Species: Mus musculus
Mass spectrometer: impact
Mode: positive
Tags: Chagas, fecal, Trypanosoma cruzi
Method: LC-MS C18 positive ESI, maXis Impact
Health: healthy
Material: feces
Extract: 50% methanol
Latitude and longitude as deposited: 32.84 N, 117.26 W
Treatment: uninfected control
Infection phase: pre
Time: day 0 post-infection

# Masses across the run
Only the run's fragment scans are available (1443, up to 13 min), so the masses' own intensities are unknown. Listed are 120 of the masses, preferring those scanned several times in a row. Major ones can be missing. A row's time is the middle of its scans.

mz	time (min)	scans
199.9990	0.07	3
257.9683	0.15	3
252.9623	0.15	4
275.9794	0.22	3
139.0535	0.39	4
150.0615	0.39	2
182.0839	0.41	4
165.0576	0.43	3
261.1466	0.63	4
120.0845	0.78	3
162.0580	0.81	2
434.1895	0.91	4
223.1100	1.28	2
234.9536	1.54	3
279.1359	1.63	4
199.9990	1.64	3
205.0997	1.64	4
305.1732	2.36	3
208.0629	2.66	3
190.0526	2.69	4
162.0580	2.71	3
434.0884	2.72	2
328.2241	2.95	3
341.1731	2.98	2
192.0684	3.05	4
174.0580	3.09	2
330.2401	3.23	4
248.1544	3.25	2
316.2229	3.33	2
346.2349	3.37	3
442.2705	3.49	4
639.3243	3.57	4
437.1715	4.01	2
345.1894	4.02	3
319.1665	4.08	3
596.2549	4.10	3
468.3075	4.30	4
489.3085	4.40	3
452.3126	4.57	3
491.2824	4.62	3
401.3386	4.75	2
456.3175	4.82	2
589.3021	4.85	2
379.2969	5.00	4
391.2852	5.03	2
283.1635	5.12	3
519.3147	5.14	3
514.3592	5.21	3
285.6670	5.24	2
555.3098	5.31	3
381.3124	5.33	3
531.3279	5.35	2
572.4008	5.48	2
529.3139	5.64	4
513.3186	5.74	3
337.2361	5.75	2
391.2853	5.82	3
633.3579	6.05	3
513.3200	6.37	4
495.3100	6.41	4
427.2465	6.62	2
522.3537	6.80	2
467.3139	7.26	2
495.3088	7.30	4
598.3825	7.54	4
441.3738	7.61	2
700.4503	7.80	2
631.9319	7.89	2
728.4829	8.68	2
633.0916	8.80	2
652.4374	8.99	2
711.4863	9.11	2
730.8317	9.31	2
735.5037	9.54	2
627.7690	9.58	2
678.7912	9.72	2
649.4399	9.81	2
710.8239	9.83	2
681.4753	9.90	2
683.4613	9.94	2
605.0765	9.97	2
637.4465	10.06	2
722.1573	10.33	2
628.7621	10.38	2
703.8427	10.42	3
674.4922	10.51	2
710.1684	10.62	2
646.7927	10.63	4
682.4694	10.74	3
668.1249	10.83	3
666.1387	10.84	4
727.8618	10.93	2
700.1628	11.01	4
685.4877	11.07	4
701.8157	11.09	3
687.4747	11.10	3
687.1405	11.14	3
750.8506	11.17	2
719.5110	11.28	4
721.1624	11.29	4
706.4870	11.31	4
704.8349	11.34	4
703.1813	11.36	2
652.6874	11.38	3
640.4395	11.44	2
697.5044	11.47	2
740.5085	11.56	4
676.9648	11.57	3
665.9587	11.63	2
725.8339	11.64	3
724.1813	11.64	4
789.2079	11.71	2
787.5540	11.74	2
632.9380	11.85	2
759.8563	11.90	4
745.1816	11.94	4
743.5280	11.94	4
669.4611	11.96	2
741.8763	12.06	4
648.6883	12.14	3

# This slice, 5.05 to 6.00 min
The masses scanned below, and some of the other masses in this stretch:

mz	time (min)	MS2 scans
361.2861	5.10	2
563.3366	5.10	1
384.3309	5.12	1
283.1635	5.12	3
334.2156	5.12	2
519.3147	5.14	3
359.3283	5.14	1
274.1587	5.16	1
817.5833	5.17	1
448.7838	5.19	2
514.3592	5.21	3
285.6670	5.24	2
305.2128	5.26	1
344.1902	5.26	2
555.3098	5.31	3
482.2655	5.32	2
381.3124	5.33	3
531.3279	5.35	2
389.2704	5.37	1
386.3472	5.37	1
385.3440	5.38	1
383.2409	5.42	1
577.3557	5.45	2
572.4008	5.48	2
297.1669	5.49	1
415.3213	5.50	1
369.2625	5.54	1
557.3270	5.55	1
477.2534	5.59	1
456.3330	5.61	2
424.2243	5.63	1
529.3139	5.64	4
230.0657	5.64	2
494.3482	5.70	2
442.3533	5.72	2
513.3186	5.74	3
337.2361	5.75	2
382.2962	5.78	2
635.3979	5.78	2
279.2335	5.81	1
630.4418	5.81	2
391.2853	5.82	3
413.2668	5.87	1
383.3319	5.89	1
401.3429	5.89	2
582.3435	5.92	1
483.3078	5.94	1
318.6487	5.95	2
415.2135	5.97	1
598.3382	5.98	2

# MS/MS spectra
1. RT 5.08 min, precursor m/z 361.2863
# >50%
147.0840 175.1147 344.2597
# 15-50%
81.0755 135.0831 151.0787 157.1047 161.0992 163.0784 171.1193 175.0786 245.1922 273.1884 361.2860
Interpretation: Ion formula probably C22H37N2O2+. This ion alone may not settle the call. Some main peaks are unassigned, so the spectrum may be mixed.

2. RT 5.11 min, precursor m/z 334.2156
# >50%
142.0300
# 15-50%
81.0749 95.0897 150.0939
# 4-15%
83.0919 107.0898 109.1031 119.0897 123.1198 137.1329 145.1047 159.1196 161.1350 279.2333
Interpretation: Unknown.

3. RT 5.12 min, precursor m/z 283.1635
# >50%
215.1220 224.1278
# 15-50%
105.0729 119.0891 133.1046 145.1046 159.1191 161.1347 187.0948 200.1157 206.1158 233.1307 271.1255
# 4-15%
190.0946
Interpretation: No annotation.

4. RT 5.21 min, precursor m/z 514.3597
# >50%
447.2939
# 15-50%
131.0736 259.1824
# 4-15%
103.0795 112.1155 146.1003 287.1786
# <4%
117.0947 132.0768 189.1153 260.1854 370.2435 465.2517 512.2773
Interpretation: Ion formula probably C24H52NO10+. A better scan would help confirm this.

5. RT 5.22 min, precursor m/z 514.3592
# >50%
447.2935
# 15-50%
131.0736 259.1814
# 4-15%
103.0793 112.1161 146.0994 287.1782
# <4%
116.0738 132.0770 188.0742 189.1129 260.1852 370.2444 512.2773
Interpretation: Ion formula probably C24H52NO10+. A better scan would help confirm this.

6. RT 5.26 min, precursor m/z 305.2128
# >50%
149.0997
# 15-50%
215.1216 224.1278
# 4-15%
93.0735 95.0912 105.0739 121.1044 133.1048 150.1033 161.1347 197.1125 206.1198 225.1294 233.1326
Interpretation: Ion formula probably C19H29O3+. Some main peaks are unassigned, so the spectrum may be mixed.

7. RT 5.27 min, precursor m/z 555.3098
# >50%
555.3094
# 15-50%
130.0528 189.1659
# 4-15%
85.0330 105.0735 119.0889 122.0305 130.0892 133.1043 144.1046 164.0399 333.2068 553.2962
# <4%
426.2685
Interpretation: Precursor loses C5H7NO3 to 426.2685.

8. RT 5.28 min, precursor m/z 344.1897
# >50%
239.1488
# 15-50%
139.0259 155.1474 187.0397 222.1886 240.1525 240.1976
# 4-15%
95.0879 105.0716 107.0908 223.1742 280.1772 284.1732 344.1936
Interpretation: Candidate ion formulas, none certain: C17H30NO4S+, score 0.19.

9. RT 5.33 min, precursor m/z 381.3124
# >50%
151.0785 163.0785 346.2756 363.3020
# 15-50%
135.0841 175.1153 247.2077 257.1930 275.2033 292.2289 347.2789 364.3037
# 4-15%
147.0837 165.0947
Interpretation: Ion formula probably C22H41N2O3+. A better scan would help confirm this. Some main peaks are unassigned, so the spectrum may be mixed.

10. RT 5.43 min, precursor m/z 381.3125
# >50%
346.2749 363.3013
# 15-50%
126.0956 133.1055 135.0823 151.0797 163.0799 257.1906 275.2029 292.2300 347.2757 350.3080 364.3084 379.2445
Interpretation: Ion formula probably C22H41N2O3+. A better scan would help confirm this. Some main peaks are unassigned, so the spectrum may be mixed.

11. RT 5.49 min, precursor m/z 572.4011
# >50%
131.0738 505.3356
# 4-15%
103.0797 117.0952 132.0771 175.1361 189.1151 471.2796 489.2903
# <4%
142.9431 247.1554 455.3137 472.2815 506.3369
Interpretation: Composition C27H58NO11+; not identified further. A better scan would help confirm this.

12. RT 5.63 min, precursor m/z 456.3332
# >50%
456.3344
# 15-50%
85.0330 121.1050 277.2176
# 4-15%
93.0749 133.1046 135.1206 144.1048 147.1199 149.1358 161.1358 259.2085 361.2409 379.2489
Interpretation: Ion formula probably C25H46NO6+. A better scan would help confirm this.

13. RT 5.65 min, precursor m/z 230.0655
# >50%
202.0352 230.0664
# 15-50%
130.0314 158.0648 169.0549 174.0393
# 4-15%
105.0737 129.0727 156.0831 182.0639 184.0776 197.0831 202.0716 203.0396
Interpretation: Precursor loses C2H4 to 202.0352.

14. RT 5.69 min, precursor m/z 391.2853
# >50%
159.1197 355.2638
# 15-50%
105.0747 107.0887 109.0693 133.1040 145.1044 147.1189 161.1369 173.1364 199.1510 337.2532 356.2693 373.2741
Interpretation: Composition C24H39O4+; not identified further. A better scan would help confirm this. Some main peaks are unassigned, so the spectrum may be mixed.

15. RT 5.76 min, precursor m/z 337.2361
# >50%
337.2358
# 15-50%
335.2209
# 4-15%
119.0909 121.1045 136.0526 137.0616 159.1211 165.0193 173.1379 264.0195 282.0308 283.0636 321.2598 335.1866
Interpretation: Not annotated.

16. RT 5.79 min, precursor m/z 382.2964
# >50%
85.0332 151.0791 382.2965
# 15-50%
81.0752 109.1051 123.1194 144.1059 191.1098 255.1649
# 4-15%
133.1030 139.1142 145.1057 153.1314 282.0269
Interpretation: Unassigned.

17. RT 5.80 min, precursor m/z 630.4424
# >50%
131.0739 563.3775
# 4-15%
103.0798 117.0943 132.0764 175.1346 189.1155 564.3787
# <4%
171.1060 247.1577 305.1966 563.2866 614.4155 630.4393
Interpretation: Composition C30H64NO12+; not identified further. A better scan would help confirm this.

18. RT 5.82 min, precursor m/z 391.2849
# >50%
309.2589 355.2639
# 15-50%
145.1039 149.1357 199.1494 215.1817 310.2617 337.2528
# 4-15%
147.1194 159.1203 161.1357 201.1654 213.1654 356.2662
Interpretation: Composition C24H39O4+; not identified further. A better scan would help confirm this.

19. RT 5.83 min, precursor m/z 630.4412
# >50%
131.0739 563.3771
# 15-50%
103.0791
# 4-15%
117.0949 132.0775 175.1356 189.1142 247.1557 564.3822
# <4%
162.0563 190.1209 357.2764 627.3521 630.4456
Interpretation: Composition C30H64NO12+; not identified further. A better scan would help confirm this.
Peak assignments:
189.1142 C9H17O4+
247.1557 C12H23O5+
630.4456 precursor

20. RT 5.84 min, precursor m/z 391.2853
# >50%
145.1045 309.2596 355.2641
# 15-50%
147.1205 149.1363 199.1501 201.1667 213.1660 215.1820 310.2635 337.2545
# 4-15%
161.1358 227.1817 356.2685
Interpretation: Composition C24H39O4+; not identified further. A better scan would help confirm this.

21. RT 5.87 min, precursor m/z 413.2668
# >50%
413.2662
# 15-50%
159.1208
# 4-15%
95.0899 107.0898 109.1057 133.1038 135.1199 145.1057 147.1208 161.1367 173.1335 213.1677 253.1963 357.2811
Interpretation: Unknown.

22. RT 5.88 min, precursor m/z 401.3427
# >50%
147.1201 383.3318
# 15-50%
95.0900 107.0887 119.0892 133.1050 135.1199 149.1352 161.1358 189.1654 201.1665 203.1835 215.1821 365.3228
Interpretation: Composition C27H45O2+; not identified further. Some main peaks are unassigned, so the spectrum may be mixed.

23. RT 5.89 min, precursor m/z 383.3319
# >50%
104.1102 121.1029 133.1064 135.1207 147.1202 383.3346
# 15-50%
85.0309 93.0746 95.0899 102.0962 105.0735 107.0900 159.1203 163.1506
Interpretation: Composition C27H43O+; not identified further. Some main peaks are unassigned, so the spectrum may be mixed.

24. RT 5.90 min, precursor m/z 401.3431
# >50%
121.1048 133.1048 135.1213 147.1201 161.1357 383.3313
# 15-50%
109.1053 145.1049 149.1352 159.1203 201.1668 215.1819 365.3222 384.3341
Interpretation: Composition C27H45O2+; not identified further. Some main peaks are unassigned, so the spectrum may be mixed.

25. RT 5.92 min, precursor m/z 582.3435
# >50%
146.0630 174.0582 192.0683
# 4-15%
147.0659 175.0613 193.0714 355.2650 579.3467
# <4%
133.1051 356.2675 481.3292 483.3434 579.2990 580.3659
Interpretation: Composition C34H48NO7+; not identified further. A better scan would help confirm this. Some main peaks are unassigned, so the spectrum may be mixed.

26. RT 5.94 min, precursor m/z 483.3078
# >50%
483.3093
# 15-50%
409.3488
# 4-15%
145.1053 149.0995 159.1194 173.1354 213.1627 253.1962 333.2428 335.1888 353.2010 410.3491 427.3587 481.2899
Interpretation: Not annotated.

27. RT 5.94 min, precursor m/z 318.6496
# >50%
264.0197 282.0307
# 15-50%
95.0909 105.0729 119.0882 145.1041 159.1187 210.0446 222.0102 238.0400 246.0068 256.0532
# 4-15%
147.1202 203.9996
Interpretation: No confident match or formula.

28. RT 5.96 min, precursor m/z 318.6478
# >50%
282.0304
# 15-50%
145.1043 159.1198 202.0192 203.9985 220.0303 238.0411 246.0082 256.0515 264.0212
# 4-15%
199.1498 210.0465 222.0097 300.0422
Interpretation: Unknown.

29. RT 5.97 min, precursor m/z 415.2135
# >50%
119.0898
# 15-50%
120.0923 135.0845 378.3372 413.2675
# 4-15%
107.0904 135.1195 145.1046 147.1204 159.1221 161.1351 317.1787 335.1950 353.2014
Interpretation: Ion formula probably C24H31O6+. Some main peaks are unassigned, so the spectrum may be mixed.

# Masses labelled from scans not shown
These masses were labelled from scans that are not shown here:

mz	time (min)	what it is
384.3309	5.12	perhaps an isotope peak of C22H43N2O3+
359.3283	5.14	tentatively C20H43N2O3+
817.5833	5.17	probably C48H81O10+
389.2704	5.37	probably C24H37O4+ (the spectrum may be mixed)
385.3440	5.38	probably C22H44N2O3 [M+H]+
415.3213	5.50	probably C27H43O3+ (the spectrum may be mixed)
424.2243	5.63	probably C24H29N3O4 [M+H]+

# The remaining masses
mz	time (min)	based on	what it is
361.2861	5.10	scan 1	tentatively C22H37N2O2+ (the spectrum may be mixed)
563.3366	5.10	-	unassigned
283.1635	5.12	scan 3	unassigned
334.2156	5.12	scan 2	unassigned
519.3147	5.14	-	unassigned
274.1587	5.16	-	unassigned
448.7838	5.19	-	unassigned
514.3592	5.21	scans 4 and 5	tentatively C24H52NO10+
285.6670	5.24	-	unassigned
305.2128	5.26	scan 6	tentatively C19H29O3+ (the spectrum may be mixed)
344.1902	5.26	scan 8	unassigned
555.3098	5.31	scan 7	unassigned
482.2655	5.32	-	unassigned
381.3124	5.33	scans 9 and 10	tentatively C22H41N2O3+ (the spectrum may be mixed)
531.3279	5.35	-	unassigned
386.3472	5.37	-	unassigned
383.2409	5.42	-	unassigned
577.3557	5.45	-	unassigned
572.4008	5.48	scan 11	probably C27H58NO11+
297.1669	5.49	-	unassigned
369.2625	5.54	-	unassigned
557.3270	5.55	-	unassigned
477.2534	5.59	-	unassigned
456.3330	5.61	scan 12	tentatively C25H46NO6+
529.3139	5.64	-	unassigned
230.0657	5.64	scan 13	unassigned
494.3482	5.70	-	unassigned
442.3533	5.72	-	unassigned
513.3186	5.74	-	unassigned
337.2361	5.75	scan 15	unassigned
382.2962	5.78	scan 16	unassigned
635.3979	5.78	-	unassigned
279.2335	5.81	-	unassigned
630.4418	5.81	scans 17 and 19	probably C30H64NO12+
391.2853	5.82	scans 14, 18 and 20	probably C24H39O4+ (the spectrum may be mixed)
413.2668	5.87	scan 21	unassigned
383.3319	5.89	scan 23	probably C27H43O+ (the spectrum may be mixed)
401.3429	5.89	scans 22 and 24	probably C27H45O2+ (the spectrum may be mixed)
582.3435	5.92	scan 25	probably C34H48NO7+ (the spectrum may be mixed)
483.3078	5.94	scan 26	unassigned
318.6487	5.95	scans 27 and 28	unassigned
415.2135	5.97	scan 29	tentatively C24H31O6+ (the spectrum may be mixed)
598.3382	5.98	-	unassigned